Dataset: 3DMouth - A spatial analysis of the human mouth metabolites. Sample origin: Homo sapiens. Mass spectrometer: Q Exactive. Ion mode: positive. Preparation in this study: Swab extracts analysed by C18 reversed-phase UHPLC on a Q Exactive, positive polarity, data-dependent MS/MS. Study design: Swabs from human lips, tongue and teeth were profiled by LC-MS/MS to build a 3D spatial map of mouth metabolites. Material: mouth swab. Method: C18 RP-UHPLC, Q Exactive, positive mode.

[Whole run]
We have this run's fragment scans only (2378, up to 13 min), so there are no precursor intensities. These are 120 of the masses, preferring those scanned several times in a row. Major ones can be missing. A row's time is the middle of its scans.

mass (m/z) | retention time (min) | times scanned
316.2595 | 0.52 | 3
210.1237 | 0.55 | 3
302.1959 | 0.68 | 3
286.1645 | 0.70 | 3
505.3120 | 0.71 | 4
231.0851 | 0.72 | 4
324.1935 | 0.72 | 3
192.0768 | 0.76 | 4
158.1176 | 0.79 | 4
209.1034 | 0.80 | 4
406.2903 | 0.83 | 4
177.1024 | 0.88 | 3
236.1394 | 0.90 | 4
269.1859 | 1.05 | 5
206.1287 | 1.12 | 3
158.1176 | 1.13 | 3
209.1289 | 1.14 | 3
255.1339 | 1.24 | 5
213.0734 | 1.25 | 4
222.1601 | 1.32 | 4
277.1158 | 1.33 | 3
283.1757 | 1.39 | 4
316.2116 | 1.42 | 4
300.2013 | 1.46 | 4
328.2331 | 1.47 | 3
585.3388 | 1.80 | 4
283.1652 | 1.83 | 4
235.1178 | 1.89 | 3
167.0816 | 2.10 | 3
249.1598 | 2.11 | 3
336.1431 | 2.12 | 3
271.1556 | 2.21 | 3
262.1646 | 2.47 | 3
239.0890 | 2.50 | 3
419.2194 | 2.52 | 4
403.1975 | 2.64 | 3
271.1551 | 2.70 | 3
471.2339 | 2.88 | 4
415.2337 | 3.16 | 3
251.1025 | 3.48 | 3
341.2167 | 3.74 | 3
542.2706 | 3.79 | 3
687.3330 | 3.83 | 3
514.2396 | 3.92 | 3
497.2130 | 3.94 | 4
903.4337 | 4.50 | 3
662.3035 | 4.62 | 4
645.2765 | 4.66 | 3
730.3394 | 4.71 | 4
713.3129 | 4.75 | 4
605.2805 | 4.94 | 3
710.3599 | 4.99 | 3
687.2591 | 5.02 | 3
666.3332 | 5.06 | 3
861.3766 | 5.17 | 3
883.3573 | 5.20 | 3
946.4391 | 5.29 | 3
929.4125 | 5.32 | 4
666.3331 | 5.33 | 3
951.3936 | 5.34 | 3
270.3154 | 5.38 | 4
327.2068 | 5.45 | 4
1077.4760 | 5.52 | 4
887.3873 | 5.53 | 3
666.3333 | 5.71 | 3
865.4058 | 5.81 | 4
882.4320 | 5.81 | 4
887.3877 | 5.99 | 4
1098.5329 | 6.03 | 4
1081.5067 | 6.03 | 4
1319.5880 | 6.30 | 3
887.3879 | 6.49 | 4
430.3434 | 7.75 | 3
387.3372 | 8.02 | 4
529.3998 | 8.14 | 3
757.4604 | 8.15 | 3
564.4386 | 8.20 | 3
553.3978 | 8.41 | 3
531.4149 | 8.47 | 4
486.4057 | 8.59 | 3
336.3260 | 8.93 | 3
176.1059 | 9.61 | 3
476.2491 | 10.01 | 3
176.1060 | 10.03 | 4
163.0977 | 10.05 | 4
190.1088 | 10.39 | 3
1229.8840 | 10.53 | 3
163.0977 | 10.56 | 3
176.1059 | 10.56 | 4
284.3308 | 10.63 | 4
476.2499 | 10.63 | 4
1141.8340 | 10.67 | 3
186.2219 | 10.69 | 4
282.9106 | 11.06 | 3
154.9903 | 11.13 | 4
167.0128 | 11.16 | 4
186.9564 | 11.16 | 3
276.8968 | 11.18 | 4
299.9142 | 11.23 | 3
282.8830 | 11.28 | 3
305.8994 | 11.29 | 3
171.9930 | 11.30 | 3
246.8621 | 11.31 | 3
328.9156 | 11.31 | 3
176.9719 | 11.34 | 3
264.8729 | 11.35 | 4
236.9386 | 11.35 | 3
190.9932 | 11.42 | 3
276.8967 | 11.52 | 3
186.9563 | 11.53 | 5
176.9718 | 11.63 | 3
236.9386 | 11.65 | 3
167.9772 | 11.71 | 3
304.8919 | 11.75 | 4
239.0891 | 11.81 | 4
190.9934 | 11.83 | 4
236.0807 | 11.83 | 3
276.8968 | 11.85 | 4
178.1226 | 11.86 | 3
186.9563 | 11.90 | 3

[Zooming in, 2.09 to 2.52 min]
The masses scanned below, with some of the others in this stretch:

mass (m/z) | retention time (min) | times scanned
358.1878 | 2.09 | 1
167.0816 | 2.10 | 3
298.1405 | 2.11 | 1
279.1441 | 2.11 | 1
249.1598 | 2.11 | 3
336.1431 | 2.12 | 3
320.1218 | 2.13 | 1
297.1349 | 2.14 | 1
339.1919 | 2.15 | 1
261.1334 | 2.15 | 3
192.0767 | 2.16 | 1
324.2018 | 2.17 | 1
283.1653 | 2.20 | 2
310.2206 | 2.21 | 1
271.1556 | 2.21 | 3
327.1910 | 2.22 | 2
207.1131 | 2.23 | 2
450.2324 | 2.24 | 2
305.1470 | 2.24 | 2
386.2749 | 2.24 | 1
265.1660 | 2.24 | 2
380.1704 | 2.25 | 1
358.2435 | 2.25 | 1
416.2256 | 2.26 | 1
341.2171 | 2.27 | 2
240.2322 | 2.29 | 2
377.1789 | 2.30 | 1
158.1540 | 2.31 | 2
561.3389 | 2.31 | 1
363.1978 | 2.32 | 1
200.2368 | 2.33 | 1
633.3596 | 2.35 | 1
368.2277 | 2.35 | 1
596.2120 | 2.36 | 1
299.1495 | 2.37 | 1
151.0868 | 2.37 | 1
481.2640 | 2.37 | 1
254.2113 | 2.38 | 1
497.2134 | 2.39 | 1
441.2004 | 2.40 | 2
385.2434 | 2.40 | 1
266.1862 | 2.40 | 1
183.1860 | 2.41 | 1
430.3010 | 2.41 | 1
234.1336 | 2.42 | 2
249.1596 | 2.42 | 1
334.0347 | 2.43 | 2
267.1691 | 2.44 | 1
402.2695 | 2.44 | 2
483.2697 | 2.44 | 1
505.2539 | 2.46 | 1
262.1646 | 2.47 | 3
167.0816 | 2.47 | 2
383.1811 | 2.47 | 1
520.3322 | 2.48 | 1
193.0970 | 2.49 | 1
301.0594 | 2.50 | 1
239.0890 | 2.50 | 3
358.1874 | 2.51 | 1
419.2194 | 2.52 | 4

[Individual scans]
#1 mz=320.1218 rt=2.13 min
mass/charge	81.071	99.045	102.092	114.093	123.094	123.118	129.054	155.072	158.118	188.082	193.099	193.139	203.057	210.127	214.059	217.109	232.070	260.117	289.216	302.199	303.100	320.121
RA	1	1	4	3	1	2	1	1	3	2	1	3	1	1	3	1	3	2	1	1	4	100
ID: Ion C13H19N3NaO5+, likely [M+Na]+ of C13H19N3O5; structure open. (p = 0.77).
Peak formulas, by exact mass: m/z 81.071 C6H9+; m/z 99.045 C5H7O2+; m/z 102.092 C5H12NO+; m/z 114.093 C6H12NO+; m/z 123.118 C9H15+; m/z 158.118 C8H16NO2+; m/z 188.082 C10H10N3O+; m/z 214.059 C9H9N3NaO2+; m/z 217.109 C10H17O5+; m/z 232.070 C9H11N3NaO3+; m/z 320.121 C13H19N3NaO5+ precursor

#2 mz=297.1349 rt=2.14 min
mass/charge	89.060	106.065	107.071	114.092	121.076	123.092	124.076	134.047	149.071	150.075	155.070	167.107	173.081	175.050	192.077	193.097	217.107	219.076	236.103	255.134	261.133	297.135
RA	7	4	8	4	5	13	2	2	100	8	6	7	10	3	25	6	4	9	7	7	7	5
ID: Tentative composition C16H17N4O2+. This ion alone may not settle the call. (p = 0.56).
Peak formulas, by exact mass: m/z 121.076 C7H9N2+; m/z 123.092 C7H11N2+; m/z 149.071 C8H9N2O+; m/z 192.077 C9H10N3O2+; m/z 193.097 C10H13N2O2+; m/z 297.135 C16H17N4O2+ precursor

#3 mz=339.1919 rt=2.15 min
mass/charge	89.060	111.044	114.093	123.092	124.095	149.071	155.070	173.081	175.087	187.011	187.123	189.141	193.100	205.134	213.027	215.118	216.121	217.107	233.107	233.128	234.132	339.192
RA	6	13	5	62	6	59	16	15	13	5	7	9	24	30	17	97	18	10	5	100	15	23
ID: Ion C17H27N2O5+, likely [M+H]+ of C17H26N2O5; structure open. (p = 0.79).
Peak formulas, by exact mass: m/z 111.044 C6H7O2+; m/z 114.093 C6H12NO+; m/z 123.092 C7H11N2+; m/z 149.071 C8H9N2O+; m/z 175.087 C10H11N2O+; m/z 187.123 C12H15N2+; m/z 205.134 C12H17N2O+; m/z 217.107 C10H17O5+; m/z 233.128 C13H17N2O2+; m/z 339.192 C17H27N2O5+ precursor

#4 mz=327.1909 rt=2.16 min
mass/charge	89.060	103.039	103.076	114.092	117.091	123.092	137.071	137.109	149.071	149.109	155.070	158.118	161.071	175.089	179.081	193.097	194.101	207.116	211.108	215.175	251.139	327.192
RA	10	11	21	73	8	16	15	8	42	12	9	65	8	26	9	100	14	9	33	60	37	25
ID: Low-mass fragments fit 123.092 C7H11N2+, 103.039 C4H7O3+, 89.060 C4H9O2+. Formula candidates: C16H27N2O5+, score 0.24. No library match.

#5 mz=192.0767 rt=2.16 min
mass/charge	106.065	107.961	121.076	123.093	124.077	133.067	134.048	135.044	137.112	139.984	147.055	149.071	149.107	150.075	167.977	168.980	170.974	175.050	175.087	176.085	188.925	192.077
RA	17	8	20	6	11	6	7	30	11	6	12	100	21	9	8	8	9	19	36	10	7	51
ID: Ion C9H10N3O2+, likely [M+H]+ of C9H9N3O2; structure open. (p = 0.87).
Peak formulas, by exact mass: m/z 106.065 C7H8N+; m/z 121.076 C7H9N2+; m/z 124.077 C7H10NO+; m/z 135.044 C8H7O2+; m/z 147.055 C8H7N2O+; m/z 149.071 C8H9N2O+; m/z 175.050 C9H7N2O2+; m/z 192.077 C9H10N3O2+ precursor

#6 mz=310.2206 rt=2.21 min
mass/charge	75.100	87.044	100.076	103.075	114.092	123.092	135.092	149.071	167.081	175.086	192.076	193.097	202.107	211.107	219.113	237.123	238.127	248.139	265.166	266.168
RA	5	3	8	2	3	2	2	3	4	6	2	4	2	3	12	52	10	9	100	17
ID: Formula candidates: C14H32NO6+, score 0.16. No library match.

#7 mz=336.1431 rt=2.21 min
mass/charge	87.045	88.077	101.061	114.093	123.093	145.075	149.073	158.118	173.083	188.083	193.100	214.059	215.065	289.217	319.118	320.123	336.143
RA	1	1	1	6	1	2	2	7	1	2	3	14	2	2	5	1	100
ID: Ion C16H19N5NaO2+, likely [M+Na]+ of C16H19N5O2; structure open. (p = 0.87).
Peak formulas, by exact mass: m/z 87.045 C4H7O2+; m/z 88.077 C4H10NO+; m/z 114.093 C6H12NO+; m/z 123.093 C7H11N2+; m/z 145.075 C7H10N2Na+; m/z 158.118 C8H16NO2+; m/z 188.083 C10H10N3O+; m/z 214.059 C9H9N3NaO2+; m/z 319.118 C16H16N4NaO2+; m/z 336.143 C16H19N5NaO2+ precursor

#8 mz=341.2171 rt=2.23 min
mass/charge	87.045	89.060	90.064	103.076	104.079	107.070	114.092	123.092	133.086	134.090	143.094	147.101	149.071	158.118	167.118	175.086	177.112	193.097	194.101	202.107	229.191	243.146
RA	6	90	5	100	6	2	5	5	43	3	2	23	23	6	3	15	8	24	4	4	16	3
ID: Ion C15H33O8+, likely [M+H]+ of C15H32O8; structure open. (p = 0.97).
Peak formulas, by exact mass: m/z 87.045 C4H7O2+; m/z 89.060 C4H9O2+; m/z 103.076 C5H11O2+; m/z 133.086 C6H13O3+; m/z 147.101 C7H15O3+; m/z 177.112 C8H17O4+
Ranked candidates for C15H32O8 [M+H]+: COCCOCCOCCOCCOCCOCCOCCO: 27%; other: 73%

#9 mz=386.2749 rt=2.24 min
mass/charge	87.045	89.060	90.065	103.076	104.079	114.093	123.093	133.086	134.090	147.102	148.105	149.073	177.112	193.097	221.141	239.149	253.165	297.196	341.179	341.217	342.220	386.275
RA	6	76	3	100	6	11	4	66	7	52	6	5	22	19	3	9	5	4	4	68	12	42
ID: Tentative composition C17H40NO8+. (p = 0.59).
Peak formulas, by exact mass: m/z 87.045 C4H7O2+; m/z 89.060 C4H9O2+; m/z 103.076 C5H11O2+; m/z 133.086 C6H13O3+; m/z 147.102 C7H15O3+; m/z 177.112 C8H17O4+; m/z 239.149 C10H23O6+; m/z 253.165 C11H25O6+; m/z 341.217 C15H33O8+; m/z 386.275 C17H40NO8+ precursor

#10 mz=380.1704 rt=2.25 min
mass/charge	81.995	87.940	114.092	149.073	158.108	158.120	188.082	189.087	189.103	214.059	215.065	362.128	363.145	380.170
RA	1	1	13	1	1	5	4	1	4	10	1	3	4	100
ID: Tentative composition C18H23N5NaO3+. (p = 0.67).
Peak formulas, by exact mass: m/z 114.092 C6H12NO+; m/z 149.073 C8H9N2O+; m/z 188.082 C10H10N3O+; m/z 189.103 C11H13N2O+; m/z 214.059 C9H9N3NaO2+; m/z 363.145 C18H20N4NaO3+; m/z 380.170 C18H23N5NaO3+ precursor

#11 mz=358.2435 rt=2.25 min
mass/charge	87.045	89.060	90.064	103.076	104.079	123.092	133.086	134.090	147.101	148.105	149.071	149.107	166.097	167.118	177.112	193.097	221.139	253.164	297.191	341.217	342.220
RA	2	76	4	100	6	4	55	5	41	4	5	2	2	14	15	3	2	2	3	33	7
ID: Comes out with scan 8, and together they fit one molecule, C15H32O8, as [M+H]+ there and [M+NH4]+ here. Likely COCCOCCOCCOCCOCCOCCOCCO (C15H32O8, [M+NH4]+). (p = 0.76).
Peak formulas, by exact mass: m/z 89.060 C4H9O2+; m/z 103.076 C5H11O2+ (piece *CCOCCOC); m/z 133.086 C6H13O3+; m/z 147.101 C7H15O3+ (piece *CCOCCOCCOC); m/z 177.112 C8H17O4+; m/z 341.217 C15H33O8+
Ranked candidates for C15H32O8 [M+NH4]+: COCCOCCOCCOCCOCCOCCOCCO: 76%; other: 24%

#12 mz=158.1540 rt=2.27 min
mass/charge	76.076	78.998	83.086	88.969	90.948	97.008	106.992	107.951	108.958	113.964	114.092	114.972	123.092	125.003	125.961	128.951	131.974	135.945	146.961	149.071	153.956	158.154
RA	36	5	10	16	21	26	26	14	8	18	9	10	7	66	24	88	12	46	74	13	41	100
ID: Ion C9H20NO+, likely [M+H]+ of C9H19NO; structure open. Much of the strong signal is not assigned to this ion.

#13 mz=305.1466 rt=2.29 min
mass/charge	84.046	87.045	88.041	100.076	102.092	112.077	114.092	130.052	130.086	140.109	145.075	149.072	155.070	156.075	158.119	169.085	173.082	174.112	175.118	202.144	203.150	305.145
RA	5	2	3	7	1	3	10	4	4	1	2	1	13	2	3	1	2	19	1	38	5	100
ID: Low-mass fragments fit 112.077 C6H10NO+, 88.041 C3H6NO2+, 84.046 C4H6NO+. Formula candidates: C11H21N4O6+, score 0.36. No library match.

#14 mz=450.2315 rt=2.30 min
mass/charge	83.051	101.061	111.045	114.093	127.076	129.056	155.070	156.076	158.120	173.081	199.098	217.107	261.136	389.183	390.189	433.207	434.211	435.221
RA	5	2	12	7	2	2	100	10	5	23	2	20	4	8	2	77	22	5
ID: Likely 1,4,7,14,17,20-hexaoxacyclohexacosane-8,13,21,26-tetrone, O=C1CCCCC(=O)OCCOCCOC(=O)CCCCC(=O)OCCOCCO1 (C20H32O10, [M+NH4]+). (p = 0.74).
Peak formulas, by exact mass: m/z 83.051 C5H7O+; m/z 111.045 C6H7O2+; m/z 217.107 C10H17O5+; m/z 261.136 C12H21O6+; m/z 389.183 C18H29O9+; m/z 433.207 C20H33O10+
Ranked candidates for C20H32O10 [M+NH4]+: 1,4,7,14,17,20-hexaoxacyclohexacosane-8,13,21,26-tetrone, O=C1CCCCC(=O)OCCOCCOC(=O)CCCCC(=O)OCCOCCO1: 74%; other: 26%

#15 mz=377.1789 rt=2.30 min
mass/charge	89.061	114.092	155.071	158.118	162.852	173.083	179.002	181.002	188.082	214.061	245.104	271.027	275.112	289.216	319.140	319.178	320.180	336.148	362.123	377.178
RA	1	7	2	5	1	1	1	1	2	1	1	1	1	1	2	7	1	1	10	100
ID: Composition C15H30NaO9+; not identified further. This ion alone may not settle the call.

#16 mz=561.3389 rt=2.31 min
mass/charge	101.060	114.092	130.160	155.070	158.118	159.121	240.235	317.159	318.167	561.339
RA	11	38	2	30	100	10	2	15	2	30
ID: Formula candidates: C27H49N2O10+, score 0.10. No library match.

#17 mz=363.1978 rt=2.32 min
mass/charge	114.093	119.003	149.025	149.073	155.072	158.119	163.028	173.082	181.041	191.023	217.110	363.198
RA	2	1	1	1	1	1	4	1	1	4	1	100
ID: Comes out with scan 11, and together they fit one molecule, C15H32O8, as [M+NH4]+ there and [M+Na]+ here. So this ion is probably C15H32NaO8+.

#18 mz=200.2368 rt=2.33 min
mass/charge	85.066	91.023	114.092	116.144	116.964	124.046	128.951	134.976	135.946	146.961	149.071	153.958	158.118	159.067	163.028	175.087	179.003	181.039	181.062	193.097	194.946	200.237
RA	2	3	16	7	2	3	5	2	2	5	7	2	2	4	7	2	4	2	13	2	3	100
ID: Tentative composition C13H30N+. This scan alone may not settle the call.

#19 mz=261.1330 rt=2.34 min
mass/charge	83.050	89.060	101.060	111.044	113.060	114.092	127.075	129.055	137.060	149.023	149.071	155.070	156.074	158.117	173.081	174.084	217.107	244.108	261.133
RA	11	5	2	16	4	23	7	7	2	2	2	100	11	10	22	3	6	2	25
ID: Probably not a sample metabolite as such: magnesium adduct ion, MgC12H19N3O2+. (p = 0.65)

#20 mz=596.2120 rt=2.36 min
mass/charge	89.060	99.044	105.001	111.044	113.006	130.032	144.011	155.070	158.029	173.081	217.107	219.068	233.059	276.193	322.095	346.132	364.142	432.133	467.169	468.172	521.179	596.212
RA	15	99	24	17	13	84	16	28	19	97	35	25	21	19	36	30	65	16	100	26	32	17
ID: Ion C23H38N3O13S+, likely [M+H]+ of C23H37N3O13S; structure open. (p = 0.83). Class: Carboxylic acids and derivatives.
Peak formulas, by exact mass: m/z 89.060 C4H9O2+; m/z 99.044 C5H7O2+; m/z 105.001 C3H5O2S+; m/z 111.044 C6H7O2+; m/z 113.006 C5H5OS+; m/z 130.032 C5H8NOS+; m/z 144.011 C5H6NO2S+; m/z 158.029 C2H8NO7+; m/z 219.068 C9H15O4S+; m/z 276.193 C12H26N3O4+; m/z 467.169 C18H31N2O10S+; m/z 521.179 C21H33N2O11S+; m/z 596.212 C23H38N3O13S+ precursor
Ranked candidates for C23H37N3O13S [M+H]+: NC(CCC(=O)NC(CSCCC(=O)OCCOCCOC(=O)CCCCC(=O)O)C(=O)NCC(=O)O)C(=O)O (in silico): 10%; other: 90%

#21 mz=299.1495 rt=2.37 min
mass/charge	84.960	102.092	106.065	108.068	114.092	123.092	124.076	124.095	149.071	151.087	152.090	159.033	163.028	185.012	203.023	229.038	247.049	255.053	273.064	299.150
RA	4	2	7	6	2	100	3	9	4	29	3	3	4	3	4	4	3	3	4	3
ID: Low-mass fragments fit 123.092 C7H11N2+, 106.065 C7H8N+. Formula candidates: C16H19N4O2+, score 0.09. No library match.

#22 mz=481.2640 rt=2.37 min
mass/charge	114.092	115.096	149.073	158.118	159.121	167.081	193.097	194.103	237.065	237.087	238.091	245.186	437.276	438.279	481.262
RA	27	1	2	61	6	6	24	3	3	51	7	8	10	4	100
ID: Composition C20H42NaO11+; not identified further. This ion alone may not settle the call.

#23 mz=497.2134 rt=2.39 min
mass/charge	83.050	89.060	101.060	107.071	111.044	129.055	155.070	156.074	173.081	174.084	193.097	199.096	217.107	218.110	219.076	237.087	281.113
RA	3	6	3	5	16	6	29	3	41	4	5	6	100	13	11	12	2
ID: Probably not a sample metabolite as such: magnesium adduct ion, MgC17H37N4O9S+. This scan alone may not settle the call. (p = 0.79)

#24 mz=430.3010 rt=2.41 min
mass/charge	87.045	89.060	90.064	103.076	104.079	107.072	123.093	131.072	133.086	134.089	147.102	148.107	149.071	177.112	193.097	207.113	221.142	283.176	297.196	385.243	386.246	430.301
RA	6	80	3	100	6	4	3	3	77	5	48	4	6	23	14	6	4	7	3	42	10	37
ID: Precursor loses C2H7N to 385.243. Low-mass fragments fit 89.060 C4H9O2+, 87.045 C4H7O2+. Often a marker: 89.060 (polyethylene glycol unit); isomers are possible. Formula: undetermined. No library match.

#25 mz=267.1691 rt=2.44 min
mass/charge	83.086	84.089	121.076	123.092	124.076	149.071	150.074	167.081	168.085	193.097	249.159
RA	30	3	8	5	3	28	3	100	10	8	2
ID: Tentative composition C14H23N2O3+. (p = 0.86).
Peak formulas, by exact mass: m/z 83.086 C6H11+; m/z 121.076 C7H9N2+; m/z 123.092 C7H11N2+; m/z 149.071 C8H9N2O+; m/z 167.081 C8H11N2O2+; m/z 193.097 C10H13N2O2+

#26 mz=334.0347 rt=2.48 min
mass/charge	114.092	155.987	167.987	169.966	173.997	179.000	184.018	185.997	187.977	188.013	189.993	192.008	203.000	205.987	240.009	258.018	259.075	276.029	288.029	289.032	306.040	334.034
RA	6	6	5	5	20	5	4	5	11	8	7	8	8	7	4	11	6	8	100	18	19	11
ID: Probably not a sample metabolite as such: iron adduct ion, FeC11H18O8+. (p = 0.80)

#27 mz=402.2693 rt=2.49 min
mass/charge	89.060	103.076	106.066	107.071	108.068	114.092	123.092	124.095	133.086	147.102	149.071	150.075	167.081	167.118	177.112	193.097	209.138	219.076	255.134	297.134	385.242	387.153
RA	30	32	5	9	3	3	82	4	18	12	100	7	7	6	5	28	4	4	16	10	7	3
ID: Ion C17H40NO9+, likely [M+NH4]+ of C17H36O9; structure open. Much of the strong signal is not assigned to this ion.

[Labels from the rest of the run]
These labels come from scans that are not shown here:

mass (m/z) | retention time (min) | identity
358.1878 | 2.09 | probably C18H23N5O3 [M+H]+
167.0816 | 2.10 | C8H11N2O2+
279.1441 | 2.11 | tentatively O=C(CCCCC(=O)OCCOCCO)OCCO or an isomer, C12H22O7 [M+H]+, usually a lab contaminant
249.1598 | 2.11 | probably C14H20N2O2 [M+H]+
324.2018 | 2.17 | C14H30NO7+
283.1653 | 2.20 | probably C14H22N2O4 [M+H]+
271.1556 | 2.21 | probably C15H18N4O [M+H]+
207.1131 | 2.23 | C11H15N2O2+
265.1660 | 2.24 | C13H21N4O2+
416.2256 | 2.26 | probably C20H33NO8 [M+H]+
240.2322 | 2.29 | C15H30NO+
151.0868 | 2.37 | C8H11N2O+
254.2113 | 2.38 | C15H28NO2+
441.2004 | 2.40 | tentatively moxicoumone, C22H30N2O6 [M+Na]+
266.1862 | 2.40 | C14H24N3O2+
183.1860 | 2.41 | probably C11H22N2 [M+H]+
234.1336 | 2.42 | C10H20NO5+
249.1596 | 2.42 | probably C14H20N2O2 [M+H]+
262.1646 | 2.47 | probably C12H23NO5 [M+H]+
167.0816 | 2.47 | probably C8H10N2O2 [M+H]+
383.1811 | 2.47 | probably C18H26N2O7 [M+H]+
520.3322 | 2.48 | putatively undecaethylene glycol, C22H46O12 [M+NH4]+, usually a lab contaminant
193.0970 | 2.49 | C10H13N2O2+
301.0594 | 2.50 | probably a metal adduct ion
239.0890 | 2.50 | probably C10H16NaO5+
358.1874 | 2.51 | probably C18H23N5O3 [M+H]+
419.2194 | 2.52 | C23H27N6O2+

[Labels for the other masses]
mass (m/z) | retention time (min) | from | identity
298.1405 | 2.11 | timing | probably [M+H]+ of the molecule that gives 320.1218 (C13H19N3O5)
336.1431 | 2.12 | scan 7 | probably C16H19N5O2 [M+Na]+
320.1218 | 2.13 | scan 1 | probably C13H19N3O5 [M+Na]+
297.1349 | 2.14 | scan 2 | tentatively C16H17N4O2+
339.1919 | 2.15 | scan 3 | probably C17H26N2O5 [M+H]+
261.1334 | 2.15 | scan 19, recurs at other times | probably a magnesium adduct ion (perhaps background, or a peak's tail)
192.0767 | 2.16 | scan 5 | probably C9H9N3O2 [M+H]+
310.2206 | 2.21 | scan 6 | unknown
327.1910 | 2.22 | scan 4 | unknown
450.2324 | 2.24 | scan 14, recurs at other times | likely 1,4,7,14,17,20-hexaoxacyclohexacosane-8,13,21,26-tetrone, C20H32O10 [M+NH4]+, usually a lab contaminant (perhaps background, or a peak's tail)
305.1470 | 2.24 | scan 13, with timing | probably [M+Na]+ of the molecule that gives 283.1653 (C14H22N2O4)
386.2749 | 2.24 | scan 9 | tentatively C17H40NO8+, in a PEG-type series, so probably a contaminant
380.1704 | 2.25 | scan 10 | tentatively C18H23N5NaO3+
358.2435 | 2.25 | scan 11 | likely COCCOCCOCCOCCOCCOCCOCCO, C15H32O8 [M+NH4]+, usually a lab contaminant
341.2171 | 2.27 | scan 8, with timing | probably [M+H]+ of the molecule that gives 358.2435 (likely COCCOCCOCCOCCOCCOCCOCCO), usually a lab contaminant
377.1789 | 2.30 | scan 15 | probably C15H30NaO9+
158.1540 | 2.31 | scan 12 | probably C9H19NO [M+H]+ (the spectrum may be mixed)
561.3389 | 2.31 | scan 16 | unknown
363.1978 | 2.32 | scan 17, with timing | probably [M+Na]+ of the molecule that gives 358.2435 (likely COCCOCCOCCOCCOCCOCCOCCO), usually a lab contaminant
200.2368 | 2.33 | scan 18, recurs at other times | tentatively C13H30N+ (perhaps background, or a peak's tail)
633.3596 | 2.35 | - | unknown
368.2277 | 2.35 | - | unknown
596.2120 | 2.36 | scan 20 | probably C23H37N3O13S [M+H]+
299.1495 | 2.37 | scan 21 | unknown
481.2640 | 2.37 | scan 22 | probably C20H42NaO11+
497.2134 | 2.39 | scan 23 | probably a magnesium adduct ion
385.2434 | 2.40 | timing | probably [M+H]+ of the molecule that gives 402.2695 (C17H36O9), in a PEG-type series, so probably a contaminant
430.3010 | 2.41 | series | likely an ethoxylated polymer, one of a series 44.026 Da apart in neutral mass
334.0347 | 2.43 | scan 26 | probably an iron adduct ion
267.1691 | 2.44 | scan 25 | tentatively C14H23N2O3+
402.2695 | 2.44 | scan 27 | probably C17H36O9 [M+NH4]+ (the spectrum may be mixed), in a PEG-type series, so probably a contaminant
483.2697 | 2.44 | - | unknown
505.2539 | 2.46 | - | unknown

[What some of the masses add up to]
- At 2.13 min, 2 masses probably come from one molecule, C13H19N3O5: 320.1218 [M+Na]+ and 298.1405 [M+H]+.
- At 2.20 min, 2 masses probably come from one molecule, C14H22N2O4: 283.1653 [M+H]+ and 305.1470 [M+Na]+.
- At 2.25 min, 3 masses probably come from one molecule, likely COCCOCCOCCOCCOCCOCCOCCO (C15H32O8), usually a lab contaminant: 358.2435 [M+NH4]+, 341.2171 [M+H]+ and 363.1978 [M+Na]+.
- At 2.44 min, 2 masses probably come from one molecule, C17H36O9, in a PEG-type series, so probably a contaminant: 402.2695 [M+NH4]+ and 385.2434 [M+H]+.